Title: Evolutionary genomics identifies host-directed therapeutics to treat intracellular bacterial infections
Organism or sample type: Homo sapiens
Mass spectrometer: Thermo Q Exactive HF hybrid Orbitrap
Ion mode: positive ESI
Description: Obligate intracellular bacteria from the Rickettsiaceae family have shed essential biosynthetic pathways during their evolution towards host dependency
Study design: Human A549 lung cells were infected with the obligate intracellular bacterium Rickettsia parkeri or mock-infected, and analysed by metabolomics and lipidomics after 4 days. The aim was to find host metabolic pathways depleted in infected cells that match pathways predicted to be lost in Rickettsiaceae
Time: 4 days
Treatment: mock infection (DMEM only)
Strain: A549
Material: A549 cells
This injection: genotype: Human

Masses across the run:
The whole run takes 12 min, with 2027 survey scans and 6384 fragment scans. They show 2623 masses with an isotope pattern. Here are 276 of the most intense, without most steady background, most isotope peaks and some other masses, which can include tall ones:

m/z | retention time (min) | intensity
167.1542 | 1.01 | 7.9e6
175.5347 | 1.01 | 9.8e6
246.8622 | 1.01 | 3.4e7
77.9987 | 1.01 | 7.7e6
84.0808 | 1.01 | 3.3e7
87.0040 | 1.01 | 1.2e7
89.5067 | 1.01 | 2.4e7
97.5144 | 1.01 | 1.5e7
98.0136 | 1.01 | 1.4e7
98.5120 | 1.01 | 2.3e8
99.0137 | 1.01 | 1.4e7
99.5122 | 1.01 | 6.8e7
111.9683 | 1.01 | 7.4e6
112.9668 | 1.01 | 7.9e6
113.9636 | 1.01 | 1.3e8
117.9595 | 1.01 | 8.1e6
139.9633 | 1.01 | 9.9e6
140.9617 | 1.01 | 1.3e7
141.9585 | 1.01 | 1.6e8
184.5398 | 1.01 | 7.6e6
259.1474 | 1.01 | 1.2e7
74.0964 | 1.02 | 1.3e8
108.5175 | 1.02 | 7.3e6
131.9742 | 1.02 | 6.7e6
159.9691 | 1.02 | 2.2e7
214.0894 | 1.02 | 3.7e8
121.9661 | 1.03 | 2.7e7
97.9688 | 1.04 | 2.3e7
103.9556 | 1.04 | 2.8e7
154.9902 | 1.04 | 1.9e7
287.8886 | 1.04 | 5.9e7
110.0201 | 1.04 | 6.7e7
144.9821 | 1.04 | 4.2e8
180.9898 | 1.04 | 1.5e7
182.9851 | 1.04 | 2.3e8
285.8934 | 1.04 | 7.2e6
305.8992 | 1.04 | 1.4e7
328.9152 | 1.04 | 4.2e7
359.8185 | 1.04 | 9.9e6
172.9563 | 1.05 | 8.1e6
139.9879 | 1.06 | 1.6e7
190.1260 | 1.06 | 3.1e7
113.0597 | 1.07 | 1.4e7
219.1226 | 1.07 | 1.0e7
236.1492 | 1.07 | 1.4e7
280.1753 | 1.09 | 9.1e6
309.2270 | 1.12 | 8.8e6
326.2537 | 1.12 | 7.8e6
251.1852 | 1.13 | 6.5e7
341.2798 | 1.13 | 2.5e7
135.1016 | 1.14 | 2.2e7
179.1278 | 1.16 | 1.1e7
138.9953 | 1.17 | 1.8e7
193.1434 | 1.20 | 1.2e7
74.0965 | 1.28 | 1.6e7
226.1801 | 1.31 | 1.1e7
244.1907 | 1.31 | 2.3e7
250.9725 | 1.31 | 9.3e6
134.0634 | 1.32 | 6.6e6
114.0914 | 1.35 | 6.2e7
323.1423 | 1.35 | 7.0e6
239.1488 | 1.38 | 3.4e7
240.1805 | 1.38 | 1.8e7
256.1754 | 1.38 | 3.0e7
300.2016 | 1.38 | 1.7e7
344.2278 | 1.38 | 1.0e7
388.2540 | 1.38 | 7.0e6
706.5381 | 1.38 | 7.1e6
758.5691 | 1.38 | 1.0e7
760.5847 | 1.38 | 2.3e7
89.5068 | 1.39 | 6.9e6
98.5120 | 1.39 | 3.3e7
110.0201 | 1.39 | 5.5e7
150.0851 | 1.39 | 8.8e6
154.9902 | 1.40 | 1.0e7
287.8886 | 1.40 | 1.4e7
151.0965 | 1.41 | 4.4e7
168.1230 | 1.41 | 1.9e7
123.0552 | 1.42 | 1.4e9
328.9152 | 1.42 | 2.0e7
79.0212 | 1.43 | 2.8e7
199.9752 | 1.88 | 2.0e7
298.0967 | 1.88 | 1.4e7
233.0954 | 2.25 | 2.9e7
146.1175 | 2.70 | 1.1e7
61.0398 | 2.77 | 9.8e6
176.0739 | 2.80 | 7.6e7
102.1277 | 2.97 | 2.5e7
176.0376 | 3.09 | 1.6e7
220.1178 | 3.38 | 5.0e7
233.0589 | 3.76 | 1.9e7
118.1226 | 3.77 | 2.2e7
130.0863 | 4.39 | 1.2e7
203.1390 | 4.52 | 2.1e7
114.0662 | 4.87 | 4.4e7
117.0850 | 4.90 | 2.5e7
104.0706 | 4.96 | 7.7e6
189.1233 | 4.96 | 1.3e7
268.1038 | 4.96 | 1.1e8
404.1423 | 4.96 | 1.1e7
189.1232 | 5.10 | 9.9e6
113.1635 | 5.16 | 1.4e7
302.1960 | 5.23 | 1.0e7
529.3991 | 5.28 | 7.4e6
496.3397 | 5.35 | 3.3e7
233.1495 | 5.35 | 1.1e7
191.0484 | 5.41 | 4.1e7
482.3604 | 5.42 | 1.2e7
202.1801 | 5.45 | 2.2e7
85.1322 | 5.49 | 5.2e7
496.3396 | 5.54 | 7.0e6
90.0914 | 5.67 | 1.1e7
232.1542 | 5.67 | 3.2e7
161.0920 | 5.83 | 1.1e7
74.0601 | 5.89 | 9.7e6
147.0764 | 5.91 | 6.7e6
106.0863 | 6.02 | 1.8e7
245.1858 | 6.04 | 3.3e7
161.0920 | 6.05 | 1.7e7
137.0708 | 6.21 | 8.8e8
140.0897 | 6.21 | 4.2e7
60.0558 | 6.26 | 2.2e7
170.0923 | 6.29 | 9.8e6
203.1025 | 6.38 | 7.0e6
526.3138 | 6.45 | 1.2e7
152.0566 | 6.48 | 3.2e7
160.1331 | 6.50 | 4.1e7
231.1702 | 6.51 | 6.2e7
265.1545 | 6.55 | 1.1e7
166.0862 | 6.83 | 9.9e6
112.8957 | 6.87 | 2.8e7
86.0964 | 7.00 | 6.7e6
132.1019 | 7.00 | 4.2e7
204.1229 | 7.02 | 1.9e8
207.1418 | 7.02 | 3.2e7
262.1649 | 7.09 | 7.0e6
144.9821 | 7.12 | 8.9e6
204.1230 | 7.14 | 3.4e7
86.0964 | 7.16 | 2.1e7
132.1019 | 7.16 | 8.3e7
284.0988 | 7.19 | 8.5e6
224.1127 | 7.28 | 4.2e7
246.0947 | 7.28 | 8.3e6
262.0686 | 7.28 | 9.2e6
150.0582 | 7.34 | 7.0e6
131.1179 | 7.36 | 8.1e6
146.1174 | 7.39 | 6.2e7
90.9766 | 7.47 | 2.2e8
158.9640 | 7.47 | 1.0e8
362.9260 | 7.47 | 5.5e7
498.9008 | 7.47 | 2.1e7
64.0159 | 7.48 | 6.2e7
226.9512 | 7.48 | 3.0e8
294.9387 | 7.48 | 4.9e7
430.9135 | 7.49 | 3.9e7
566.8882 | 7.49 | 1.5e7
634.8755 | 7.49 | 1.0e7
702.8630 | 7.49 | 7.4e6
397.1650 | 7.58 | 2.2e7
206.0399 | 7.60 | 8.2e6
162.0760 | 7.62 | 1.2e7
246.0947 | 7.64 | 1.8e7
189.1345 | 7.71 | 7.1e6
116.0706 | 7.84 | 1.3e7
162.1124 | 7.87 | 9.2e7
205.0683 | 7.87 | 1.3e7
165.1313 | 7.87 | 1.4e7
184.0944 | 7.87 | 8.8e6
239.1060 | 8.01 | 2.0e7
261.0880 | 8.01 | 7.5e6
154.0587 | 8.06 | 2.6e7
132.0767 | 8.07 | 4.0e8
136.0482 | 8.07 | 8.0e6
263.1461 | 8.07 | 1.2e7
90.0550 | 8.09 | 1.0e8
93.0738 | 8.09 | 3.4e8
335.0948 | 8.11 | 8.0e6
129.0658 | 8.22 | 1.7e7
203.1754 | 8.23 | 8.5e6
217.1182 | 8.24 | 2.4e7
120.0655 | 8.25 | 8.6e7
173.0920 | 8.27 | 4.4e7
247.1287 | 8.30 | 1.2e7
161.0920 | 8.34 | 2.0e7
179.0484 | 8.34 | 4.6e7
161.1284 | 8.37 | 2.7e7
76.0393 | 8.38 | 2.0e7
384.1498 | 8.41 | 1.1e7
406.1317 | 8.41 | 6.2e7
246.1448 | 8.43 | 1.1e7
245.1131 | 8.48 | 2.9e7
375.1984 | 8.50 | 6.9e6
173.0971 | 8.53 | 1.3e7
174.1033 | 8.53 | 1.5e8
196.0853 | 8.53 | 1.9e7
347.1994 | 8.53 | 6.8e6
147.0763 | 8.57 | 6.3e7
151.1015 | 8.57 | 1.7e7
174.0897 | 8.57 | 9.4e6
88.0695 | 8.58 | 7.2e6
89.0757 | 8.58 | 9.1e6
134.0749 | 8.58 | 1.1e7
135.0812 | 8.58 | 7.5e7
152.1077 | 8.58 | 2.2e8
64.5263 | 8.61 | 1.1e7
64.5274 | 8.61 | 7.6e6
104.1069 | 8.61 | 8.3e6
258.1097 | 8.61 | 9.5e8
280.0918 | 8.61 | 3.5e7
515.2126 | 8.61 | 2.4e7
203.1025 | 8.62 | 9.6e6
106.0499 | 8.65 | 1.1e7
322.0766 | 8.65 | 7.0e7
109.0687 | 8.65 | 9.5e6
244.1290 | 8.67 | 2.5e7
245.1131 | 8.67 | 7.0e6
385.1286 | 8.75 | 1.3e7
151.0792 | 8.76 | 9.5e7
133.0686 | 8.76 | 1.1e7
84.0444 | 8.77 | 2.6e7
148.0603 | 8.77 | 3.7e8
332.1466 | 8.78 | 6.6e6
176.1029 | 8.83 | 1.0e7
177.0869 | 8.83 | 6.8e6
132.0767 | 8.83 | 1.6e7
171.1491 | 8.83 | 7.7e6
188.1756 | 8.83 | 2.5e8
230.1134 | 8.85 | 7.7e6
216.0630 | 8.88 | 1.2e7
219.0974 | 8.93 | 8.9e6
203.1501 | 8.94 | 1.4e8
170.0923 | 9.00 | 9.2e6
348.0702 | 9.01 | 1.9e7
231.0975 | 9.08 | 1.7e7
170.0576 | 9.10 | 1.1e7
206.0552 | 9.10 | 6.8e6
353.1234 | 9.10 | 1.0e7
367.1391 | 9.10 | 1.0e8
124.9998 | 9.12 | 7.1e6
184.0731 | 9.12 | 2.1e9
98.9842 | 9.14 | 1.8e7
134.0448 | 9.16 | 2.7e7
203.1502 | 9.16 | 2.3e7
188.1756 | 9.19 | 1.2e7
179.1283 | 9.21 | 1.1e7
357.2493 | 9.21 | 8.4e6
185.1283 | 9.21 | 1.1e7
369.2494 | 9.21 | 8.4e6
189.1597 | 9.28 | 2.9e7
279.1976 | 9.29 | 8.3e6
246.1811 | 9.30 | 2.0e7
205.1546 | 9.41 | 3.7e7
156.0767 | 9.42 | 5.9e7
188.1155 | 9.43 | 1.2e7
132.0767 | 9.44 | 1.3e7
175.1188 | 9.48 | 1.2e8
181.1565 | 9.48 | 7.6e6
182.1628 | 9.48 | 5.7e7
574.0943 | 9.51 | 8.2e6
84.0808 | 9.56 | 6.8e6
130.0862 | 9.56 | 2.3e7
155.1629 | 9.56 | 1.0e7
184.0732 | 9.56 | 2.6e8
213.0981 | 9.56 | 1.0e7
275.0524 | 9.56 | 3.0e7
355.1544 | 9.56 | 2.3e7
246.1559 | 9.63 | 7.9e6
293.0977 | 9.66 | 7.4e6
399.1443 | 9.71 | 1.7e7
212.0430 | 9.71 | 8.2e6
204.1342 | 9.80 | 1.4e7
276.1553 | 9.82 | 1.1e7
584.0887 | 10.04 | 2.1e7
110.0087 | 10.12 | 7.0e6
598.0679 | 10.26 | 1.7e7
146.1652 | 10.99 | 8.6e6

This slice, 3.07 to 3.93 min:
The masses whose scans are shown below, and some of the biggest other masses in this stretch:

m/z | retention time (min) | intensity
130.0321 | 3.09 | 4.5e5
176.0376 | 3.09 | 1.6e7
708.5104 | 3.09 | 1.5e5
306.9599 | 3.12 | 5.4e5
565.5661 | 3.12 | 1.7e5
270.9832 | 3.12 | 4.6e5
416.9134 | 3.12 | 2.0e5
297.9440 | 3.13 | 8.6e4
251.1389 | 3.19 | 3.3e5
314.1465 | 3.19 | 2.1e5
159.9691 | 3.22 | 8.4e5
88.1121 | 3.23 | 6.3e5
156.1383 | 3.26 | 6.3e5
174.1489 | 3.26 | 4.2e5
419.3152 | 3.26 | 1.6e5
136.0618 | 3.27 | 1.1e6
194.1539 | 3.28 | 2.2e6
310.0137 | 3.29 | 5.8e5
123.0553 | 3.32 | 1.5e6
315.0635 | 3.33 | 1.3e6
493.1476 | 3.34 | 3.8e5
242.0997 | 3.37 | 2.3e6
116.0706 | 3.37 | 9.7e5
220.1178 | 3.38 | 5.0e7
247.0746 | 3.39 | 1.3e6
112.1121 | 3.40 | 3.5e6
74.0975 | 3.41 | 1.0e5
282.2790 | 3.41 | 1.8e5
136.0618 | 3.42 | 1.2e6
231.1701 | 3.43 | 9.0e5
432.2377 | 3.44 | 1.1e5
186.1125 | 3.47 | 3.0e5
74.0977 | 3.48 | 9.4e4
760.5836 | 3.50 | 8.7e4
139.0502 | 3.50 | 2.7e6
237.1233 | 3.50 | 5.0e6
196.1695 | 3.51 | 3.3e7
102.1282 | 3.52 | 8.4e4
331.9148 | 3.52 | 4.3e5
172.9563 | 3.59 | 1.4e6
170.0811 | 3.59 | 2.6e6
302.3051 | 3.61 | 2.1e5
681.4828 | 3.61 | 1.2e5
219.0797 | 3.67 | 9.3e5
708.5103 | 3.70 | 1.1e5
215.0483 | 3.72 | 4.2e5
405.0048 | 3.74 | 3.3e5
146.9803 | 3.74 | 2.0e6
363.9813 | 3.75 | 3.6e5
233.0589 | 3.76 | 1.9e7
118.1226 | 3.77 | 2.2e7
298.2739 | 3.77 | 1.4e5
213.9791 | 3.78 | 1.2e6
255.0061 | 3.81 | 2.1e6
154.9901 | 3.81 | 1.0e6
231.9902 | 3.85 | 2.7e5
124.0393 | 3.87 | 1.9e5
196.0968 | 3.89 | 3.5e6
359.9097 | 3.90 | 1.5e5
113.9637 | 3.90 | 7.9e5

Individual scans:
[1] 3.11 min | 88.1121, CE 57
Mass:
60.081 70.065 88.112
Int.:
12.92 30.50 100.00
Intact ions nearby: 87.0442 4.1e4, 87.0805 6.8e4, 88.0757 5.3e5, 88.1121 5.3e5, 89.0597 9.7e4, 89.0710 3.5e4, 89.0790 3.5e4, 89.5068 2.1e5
Likely formula C5H13N ([M+H]+, ion C5H14N+). The spectrum may be mixed.

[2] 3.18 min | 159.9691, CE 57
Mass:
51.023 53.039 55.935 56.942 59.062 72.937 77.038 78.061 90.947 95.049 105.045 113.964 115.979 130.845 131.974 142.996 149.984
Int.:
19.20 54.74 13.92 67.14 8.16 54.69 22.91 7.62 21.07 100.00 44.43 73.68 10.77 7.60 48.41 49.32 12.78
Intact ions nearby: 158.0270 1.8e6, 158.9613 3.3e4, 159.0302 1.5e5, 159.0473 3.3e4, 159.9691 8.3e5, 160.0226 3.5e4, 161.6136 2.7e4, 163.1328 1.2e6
Reads as iron adduct ion (FeC3H6NO3+).

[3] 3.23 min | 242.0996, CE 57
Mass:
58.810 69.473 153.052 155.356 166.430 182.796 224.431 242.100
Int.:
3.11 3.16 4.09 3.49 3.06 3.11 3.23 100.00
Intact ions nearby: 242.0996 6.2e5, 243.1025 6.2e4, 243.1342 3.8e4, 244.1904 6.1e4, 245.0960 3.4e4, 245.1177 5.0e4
The ion is C9H17NNaO5+. A better scan would help confirm this.

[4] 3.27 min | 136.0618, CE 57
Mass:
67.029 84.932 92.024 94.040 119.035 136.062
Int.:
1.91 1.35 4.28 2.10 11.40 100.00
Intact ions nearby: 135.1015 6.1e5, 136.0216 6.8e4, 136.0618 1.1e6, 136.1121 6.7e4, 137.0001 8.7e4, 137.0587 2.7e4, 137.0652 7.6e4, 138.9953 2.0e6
Best formula C5H5N5 as [M+H]+; not identified further.
Annotated peaks: 67.029 C3H3N2+ (loss of C2H3N3) | 92.024 C4H2N3+ (loss of CH4N2) | 94.040 C4H4N3+ (loss of CH2N2) | 119.035 C5H3N4+ (loss of NH3) | 136.062 C5H6N5+ (precursor)

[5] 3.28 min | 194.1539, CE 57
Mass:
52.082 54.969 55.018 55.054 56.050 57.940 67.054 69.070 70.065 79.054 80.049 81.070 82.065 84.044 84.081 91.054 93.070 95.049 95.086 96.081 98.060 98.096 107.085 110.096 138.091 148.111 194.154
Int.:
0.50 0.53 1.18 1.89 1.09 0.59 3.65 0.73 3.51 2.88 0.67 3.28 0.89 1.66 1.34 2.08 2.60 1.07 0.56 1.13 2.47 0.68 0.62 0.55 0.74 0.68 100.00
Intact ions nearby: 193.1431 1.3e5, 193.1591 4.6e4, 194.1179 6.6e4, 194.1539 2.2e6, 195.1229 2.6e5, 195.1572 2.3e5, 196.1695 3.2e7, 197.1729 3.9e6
Likely formula C12H19NO ([M+H]+, ion C12H20NO+).
Candidates for C12H19NO [M+H]+, with the chance of each: 1-azatricyclo[7.3.1.05,13]tridecan-2-one, O=C1CCC2CCCC3CCCN1C32, p=15% | 4-methyl-9-azatricyclo[7.3.0.03,5]dodecan-8-one, CC1C2CCC(=O)N3CCCC3CC12, p=6% | C=CCC1CCCC(=O)N2CCCC12, p=5% | something else, p=74%
Annotated peaks: 55.018 C3H3O+ (loss of C9H17N) | 55.054 C4H7+ (loss of C8H13NO) | 56.050 C3H6N+ (loss of C9H14O) | 67.054 C5H7+ (loss of C7H13NO) | 69.070 C5H9+ (loss of C7H11NO) | 70.065 C4H8N+ (loss of C8H12O) | 79.054 C6H7+ (loss of C6H13NO) | 80.049 C5H6N+ (loss of C7H14O) | 81.070 C6H9+ (loss of C6H11NO) | 82.065 C5H8N+ (loss of C7H12O) | 84.044 C4H6NO+ (loss of C8H14) | 84.081 C5H10N+ (loss of C7H10O) | 91.054 C7H7+ (loss of C5H13NO) | 93.070 C7H9+ (loss of C5H11NO) | 95.049 C6H7O+ (loss of C6H13N) | 95.086 C7H11+ (loss of C5H9NO) | 96.081 C6H10N+ (loss of C6H10O) | 98.060 C5H8NO+ (loss of C7H12) | 98.096 C6H12N+ (loss of C6H8O) | 107.085 C8H11+ (loss of C4H9NO) | 110.096 C7H12N+ (loss of C5H8O) | 138.091 C8H12NO+ (loss of C4H8) | 148.111 C10H14N+ (loss of C2H6O) | 194.154 C12H20NO+ (precursor)

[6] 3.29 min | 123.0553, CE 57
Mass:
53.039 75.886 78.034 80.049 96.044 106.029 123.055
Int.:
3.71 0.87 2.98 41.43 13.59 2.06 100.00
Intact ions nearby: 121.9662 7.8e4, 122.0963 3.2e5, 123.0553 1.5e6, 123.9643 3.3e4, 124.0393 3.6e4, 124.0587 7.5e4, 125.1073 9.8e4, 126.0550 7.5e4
Level 2: Nicotinamide | C6H6N2O | [M+H]+ | c1ncccc1C(N)=O.
Annotated peaks: 53.039 C4H5+ (loss of C2H2N2O) | 78.034 C5H4N+ (loss of CH3NO) | 80.049 C5H6N+ (loss of HNCO) | 96.044 C5H6NO+ (loss of HCN) | 106.029 C6H4NO+ (loss of NH3) | 123.055 C6H7N2O+ (precursor)

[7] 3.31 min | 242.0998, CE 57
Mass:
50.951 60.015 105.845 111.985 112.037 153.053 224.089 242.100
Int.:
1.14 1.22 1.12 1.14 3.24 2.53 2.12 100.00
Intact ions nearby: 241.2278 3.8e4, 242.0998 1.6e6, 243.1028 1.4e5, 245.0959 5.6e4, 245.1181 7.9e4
[M+Na]+ of C9H17NO5, probably pantothenic acid, CC(C)(CO)C(O)C(=O)NCCC(=O)O.
Candidates for C9H17NO5 [M+Na]+, with the chance of each: pantothenic acid, CC(C)(CO)C(O)C(=O)NCCC(=O)O, p=81% | something else, p=19%
Annotated peaks: 112.037 C3H7NNaO2+ (loss of C6H10O3) | 153.053 C6H10NaO3+ (loss of C3H7NO2) | 224.089 C9H15NNaO4+ (loss of H2O) | 242.100 C9H17NNaO5+ (precursor)

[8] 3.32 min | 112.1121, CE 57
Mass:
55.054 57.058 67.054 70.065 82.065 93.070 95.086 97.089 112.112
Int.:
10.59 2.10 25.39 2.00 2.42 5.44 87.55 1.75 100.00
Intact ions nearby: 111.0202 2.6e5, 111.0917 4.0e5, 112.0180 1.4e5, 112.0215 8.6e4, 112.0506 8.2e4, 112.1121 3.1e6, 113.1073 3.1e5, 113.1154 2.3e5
The ion is C7H14N+.
Annotated peaks: 55.054 C4H7+ (loss of C3H7N) | 67.054 C5H7+ (loss of C2H7N) | 95.086 C7H11+ (loss of NH3) | 112.112 C7H14N+ (precursor)

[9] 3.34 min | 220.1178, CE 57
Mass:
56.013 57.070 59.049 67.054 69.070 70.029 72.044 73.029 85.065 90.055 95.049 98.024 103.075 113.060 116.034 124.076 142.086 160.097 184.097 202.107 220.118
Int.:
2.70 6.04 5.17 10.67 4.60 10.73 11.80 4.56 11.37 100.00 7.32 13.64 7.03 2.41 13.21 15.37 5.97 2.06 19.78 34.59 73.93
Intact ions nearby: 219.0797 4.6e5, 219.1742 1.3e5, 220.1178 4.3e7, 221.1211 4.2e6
Comes out with scan 7, and together they fit one molecule, C9H17NO5, as [M+Na]+ there and [M+H]+ here. [M+H]+, C9H17NO5, CC(C)(CO)C(O)C(=O)NCCC(=O)O, pantothenic acid [level 2]. Compound class: Organooxygen compounds.
Annotated peaks: 57.070 C4H9+ (loss of C5H9NO5) | 59.049 C3H7O+ (loss of C6H11NO4) | 67.054 C5H7+ (loss of C4H11NO5) | 69.070 C5H9+ (loss of C4H9NO5) | 70.029 C3H4NO+ (loss of C6H14O4) | 72.044 C3H6NO+ (loss of C6H12O4) | 73.029 C3H5O2+ (loss of C6H13NO3) | 85.065 C5H9O+ (loss of C4H9NO4) | 90.055 C3H8NO2+ (loss of C6H10O3) | 95.049 C6H7O+ | 98.024 C4H4NO2+ | 103.075 C5H11O2+ from *C(O)C(C)(C)CO | 113.060 C6H9O2+ (loss of C3H9NO3) | 116.034 C4H6NO3+ from *C(=O)NCCC(=O)O | 124.076 C7H10NO+ | 142.086 C7H12NO2+ (loss of C2H6O3) | 160.097 C7H14NO3+ from *CNC(=O)C(O)C(C)(C)CO | 184.097 C9H14NO3+ (loss of 2 H2O) | 202.107 C9H16NO4+ (loss of H2O) | 220.118 C9H18NO5+ (precursor)

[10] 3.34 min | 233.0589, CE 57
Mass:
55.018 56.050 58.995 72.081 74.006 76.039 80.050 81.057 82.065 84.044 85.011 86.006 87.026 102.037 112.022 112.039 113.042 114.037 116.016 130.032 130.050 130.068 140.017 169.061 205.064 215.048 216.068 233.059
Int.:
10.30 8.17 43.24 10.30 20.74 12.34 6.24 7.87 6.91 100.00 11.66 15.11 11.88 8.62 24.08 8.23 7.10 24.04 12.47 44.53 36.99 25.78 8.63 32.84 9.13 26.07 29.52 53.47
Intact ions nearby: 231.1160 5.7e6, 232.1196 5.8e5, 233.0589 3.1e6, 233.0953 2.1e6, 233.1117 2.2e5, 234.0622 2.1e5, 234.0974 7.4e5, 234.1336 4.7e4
Tentative composition C8H13N2O4S+. Class: Carboxylic acids and derivatives.
Annotated peaks: 55.018 C3H3O+ (loss of C5H10N2O3S) | 56.050 C3H6N+ (loss of C5H7NO4S) | 58.995 C2H3S+ (loss of C6H10N2O4) | 72.081 C4H10N+ (loss of C4H3NO4S) | 74.006 C2H4NS+ (loss of C6H9NO4) | 76.039 C2H6NO2+ (loss of C6H7NO2S) | 80.050 C5H6N+ (loss of C3H7NO4S) | 82.065 C5H8N+ (loss of C3H5NO4S) | 84.044 C4H6NO+ (loss of C4H7NO3S) | 85.011 C4H5S+ (loss of C4H8N2O4) | 86.006 C3H4NS+ (loss of C5H9NO4) | 87.026 C4H7S+ (loss of C4H6N2O4) | 102.037 C4H8NS+ (loss of C4H5NO4) | 112.022 C5H6NS+ (loss of C3H7NO4) | 112.039 C5H6NO2+ (loss of C3H7NO2S) | 113.042 C6H9S+ (loss of C2H4N2O4) | 114.037 C5H8NS+ (loss of C3H5NO4) | 116.016 C4H6NOS+ (loss of C4H7NO3) | 130.032 C5H8NOS+ (loss of C3H5NO3) | 130.050 C5H8NO3+ (loss of C3H5NOS) | 130.068 C6H12NS+ (loss of C2HNO4) | 140.017 C6H6NOS+ (loss of C2H7NO3) | 169.061 C7H9N2O3+ (loss of CH4OS) | 205.064 C7H13N2O3S+ (loss of CO) | 215.048 C8H11N2O3S+ (loss of H2O) | 233.059 C8H13N2O4S+ (precursor)

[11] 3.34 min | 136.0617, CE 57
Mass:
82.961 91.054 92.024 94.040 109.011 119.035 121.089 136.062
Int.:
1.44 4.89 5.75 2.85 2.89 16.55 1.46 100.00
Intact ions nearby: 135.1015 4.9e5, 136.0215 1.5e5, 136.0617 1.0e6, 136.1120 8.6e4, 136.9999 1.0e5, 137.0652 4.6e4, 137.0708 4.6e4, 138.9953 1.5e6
The ion is C5H6N5+. Class: Imidazopyrimidines.
Annotated peaks: 92.024 C4H2N3+ (loss of CH4N2) | 94.040 C4H4N3+ (loss of CH2N2) | 119.035 C5H3N4+ (loss of NH3) | 136.062 C5H6N5+ (precursor)

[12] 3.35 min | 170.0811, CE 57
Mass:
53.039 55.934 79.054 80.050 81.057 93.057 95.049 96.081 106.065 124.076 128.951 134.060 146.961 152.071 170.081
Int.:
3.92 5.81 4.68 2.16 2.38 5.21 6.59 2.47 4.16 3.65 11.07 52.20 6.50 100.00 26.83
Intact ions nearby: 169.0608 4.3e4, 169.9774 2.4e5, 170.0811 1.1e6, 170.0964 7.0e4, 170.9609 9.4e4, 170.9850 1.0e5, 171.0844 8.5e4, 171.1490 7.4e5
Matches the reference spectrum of pyridoxine. Formula C8H11NO3, ion [M+H]+, structure Cc1ncc(CO)c(CO)c1O.
Annotated peaks: 79.054 C6H7+ (loss of C2H5NO3) | 80.050 C5H6N+ (loss of C3H6O3) | 95.049 C6H7O+ (loss of C2H5NO2) | 96.081 C6H10N+ (loss of C2H2O3) | 106.065 C7H8N+ (loss of CH2O2 + H2O) | 124.076 C7H10NO+ (loss of CH2O2) | 134.060 C8H8NO+ (loss of 2 H2O) | 152.071 C8H10NO2+ (loss of H2O) | 170.081 C8H12NO3+ (precursor)

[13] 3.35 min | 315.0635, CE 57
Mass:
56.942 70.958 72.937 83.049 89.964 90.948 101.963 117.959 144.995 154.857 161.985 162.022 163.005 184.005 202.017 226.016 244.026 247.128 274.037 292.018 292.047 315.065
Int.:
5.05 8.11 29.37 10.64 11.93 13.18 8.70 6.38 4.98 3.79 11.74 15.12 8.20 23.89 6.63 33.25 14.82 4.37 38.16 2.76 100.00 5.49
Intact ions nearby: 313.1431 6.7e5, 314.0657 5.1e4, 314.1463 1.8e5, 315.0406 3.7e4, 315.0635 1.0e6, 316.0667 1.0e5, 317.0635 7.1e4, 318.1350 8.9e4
Reads as iron adduct ion (FeC11H19N2O5+).

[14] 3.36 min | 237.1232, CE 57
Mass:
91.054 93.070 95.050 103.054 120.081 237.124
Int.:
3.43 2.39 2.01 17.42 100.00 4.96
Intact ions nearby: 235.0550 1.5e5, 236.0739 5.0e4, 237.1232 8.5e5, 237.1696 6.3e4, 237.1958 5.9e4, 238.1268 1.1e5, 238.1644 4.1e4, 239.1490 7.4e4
Likely formula C12H16N2O3 ([M+H]+, ion C12H17N2O3+). Class: Carboxylic acids and derivatives.
Candidates for C12H16N2O3 [M+H]+, with the chance of each: 2-(ethylcarbamoylamino)-3-phenylpropanoic acid, CCNC(=O)NC(Cc1ccccc1)C(=O)O, p=14% | Ala-phe, CC(N)C(=O)NC(Cc1ccccc1)C(=O)O, p=11% | beta-Ala-Phe, NCCC(=O)NC(Cc1ccccc1)C(=O)O, p=5% | something else, p=70%
Annotated peaks: 103.054 C8H7+ (loss of C4H10N2O3) | 120.081 C8H10N+ (loss of C4H7NO3) | 237.124 C12H17N2O3+ (precursor)

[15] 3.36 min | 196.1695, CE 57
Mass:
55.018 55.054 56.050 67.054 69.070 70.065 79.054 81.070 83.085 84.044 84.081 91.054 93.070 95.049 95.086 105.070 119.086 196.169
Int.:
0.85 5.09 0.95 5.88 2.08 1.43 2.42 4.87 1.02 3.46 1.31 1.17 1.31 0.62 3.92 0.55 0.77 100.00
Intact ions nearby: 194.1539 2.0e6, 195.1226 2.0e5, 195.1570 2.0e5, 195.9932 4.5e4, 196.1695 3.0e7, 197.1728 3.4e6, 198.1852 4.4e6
The ion is C12H22NO+.
Annotated peaks: 55.018 C3H3O+ (loss of C9H19N) | 55.054 C4H7+ (loss of C8H15NO) | 56.050 C3H6N+ (loss of C9H16O) | 67.054 C5H7+ (loss of C7H15NO) | 69.070 C5H9+ (loss of C7H13NO) | 70.065 C4H8N+ (loss of C8H14O) | 79.054 C6H7+ (loss of C6H15NO) | 81.070 C6H9+ (loss of C6H13NO) | 83.085 C6H11+ (loss of C6H11NO) | 84.044 C4H6NO+ (loss of C8H16) | 84.081 C5H10N+ (loss of C7H12O) | 91.054 C7H7+ | 93.070 C7H9+ (loss of C5H13NO) | 95.049 C6H7O+ (loss of C6H15N) | 95.086 C7H11+ (loss of C5H11NO) | 105.070 C8H9+ | 119.086 C9H11+ | 196.169 C12H22NO+ (precursor)

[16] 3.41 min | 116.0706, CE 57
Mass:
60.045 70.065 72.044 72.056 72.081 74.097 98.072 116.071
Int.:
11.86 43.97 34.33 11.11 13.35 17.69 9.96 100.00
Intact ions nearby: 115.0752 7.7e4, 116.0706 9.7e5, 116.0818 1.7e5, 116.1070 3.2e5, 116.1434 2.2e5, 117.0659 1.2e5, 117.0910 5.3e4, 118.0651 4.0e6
[M+H]+ of C5H9NO2; a weak lead is Proline, O=C(O)C1CCCN1 or something close to it. Class: Carboxylic acids and derivatives.
Candidates for C5H9NO2 [M+H]+, with the chance of each: Proline, O=C(O)C1CCCN1, p=37% | something else, p=63%
Annotated peaks: 60.045 C2H6NO+ (loss of C3H4O) | 70.065 C4H8N+ (loss of CH2O2) | 72.044 C3H6NO+ (loss of C2H4O) | 72.081 C4H10N+ (loss of CO2) | 116.071 C5H10NO2+ (precursor)

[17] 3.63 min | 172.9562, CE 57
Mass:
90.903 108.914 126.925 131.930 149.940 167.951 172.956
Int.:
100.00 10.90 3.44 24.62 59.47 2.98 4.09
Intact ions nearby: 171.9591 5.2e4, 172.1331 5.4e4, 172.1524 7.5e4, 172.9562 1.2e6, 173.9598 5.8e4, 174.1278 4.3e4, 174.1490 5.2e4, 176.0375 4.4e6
Reads as inorganic or metal-containing ion.

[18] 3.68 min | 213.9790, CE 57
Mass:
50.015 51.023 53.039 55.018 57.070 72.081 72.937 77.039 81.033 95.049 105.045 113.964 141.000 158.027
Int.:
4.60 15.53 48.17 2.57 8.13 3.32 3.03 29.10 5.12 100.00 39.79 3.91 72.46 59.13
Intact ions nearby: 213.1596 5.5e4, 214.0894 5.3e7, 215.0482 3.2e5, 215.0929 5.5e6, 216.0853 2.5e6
Fragments with one fitting formula: 51.023 C4H3+. The spectrum may be mixed.

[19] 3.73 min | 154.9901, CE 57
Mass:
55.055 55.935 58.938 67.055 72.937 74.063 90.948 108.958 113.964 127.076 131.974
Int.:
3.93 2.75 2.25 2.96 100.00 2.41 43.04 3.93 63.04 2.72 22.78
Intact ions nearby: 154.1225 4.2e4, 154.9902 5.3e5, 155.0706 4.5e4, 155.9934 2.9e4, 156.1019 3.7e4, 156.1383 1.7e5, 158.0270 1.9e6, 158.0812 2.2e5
Reads as inorganic or metal-containing ion.

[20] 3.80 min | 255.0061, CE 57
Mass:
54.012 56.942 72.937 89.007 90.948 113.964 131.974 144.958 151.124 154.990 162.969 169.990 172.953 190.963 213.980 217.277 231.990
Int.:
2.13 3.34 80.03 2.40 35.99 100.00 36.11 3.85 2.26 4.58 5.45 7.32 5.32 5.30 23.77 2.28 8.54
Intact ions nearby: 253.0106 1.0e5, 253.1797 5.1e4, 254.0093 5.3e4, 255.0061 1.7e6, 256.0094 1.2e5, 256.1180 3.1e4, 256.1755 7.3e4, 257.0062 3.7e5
Reads as inorganic or metal-containing ion.

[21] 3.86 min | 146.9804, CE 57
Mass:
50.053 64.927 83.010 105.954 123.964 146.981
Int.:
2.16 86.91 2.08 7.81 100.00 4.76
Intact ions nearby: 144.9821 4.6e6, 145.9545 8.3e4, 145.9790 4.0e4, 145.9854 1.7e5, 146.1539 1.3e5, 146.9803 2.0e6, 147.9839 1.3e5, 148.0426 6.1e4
Reads as inorganic or metal-containing ion.

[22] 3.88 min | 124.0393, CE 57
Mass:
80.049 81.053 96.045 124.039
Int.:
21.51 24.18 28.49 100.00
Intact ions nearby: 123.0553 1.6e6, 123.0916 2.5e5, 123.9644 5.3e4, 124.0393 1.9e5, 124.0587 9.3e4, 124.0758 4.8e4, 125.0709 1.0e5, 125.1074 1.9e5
Likely formula C6H5NO2 ([M+H]+, ion C6H6NO2+). The spectrum may be mixed.
Candidates for C6H5NO2 [M+H]+, with the chance of each: nicotinic acid, O=C(O)c1cccnc1, p=44% | Isonicotinic acid, O=C(O)c1ccncc1, p=10% | Picolinic acid, O=C(O)c1ccccn1, p=3% | something else, p=43%
Annotated peaks: 80.049 C5H6N+ (loss of CO2) | 96.045 C5H6NO+ (loss of CO) | 124.039 C6H6NO2+ (precursor)

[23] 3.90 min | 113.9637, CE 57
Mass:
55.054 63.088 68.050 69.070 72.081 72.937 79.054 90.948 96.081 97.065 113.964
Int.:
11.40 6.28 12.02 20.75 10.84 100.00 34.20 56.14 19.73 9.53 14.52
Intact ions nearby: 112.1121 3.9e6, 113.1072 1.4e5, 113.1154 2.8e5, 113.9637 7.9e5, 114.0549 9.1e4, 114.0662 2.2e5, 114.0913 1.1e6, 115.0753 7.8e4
Reads as iron adduct ion (FeC2H4NO+). The spectrum may be mixed.

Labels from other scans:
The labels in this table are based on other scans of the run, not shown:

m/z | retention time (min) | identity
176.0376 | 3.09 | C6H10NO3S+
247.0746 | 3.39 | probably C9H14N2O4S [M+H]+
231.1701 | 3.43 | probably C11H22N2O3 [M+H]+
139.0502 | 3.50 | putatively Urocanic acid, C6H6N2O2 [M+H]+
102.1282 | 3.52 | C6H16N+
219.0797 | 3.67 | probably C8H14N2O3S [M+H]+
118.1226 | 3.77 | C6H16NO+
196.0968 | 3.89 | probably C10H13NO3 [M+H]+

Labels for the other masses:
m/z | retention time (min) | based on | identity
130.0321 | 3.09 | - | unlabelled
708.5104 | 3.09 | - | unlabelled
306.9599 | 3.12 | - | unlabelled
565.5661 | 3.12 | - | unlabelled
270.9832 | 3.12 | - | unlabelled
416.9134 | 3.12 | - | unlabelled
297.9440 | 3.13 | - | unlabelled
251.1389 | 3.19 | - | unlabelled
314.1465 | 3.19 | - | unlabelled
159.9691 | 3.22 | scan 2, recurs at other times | probably an iron adduct ion (perhaps background, or a peak's tail)
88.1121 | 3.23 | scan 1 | probably C5H13N [M+H]+ (the spectrum may be mixed)
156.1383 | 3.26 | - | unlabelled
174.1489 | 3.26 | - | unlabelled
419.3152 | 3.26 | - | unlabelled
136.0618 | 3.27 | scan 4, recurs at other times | probably C5H5N5 [M+H]+ (perhaps background, or a peak's tail)
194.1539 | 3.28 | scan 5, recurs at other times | probably C12H19NO [M+H]+ (perhaps background, or a peak's tail)
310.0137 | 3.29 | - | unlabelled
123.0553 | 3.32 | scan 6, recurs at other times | putatively Nicotinamide, C6H6N2O [M+H]+ (perhaps background, or a peak's tail)
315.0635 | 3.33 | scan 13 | probably an iron adduct ion
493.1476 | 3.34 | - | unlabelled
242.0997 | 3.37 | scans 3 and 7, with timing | probably [M+Na]+ of the molecule that gives 220.1178 (putatively pantothenic acid)
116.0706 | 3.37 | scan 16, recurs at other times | tentatively Proline or an isomer, C5H9NO2 [M+H]+ (perhaps background, or a peak's tail)
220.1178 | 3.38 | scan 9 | putatively pantothenic acid, C9H17NO5 [M+H]+
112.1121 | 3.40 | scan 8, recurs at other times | C7H14N+ (perhaps background, or a peak's tail)
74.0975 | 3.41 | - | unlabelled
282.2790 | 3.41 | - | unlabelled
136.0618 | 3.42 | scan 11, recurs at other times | C5H6N5+ (perhaps background, or a peak's tail)
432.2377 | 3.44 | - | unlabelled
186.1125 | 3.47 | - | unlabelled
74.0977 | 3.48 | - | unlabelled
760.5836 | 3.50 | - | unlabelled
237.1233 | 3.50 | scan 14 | probably C12H16N2O3 [M+H]+
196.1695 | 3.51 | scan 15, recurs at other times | C12H22NO+ (perhaps background, or a peak's tail)
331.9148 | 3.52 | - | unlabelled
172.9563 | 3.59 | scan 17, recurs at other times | probably an inorganic or metal-containing ion (perhaps background, or a peak's tail)
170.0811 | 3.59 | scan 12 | putatively pyridoxine, C8H11NO3 [M+H]+
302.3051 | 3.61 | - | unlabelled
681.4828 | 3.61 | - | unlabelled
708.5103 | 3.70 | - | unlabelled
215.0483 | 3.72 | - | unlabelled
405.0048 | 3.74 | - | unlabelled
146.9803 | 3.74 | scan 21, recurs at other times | probably an inorganic or metal-containing ion (perhaps background, or a peak's tail)
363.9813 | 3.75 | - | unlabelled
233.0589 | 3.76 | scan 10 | tentatively C8H13N2O4S+
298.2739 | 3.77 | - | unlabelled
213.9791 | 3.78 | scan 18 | unlabelled
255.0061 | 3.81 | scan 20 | probably an inorganic or metal-containing ion
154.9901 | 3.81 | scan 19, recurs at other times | probably an inorganic or metal-containing ion (perhaps background, or a peak's tail)
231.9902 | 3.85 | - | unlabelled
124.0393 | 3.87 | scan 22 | probably C6H5NO2 [M+H]+ (the spectrum may be mixed)
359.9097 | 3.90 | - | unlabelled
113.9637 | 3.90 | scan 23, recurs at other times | probably an iron adduct ion (perhaps background, or a peak's tail)

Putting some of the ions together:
- At 3.38 min, 2 masses probably come from one molecule, putatively pantothenic acid (C9H17NO5): 220.1178 [M+H]+ and 242.0997 [M+Na]+.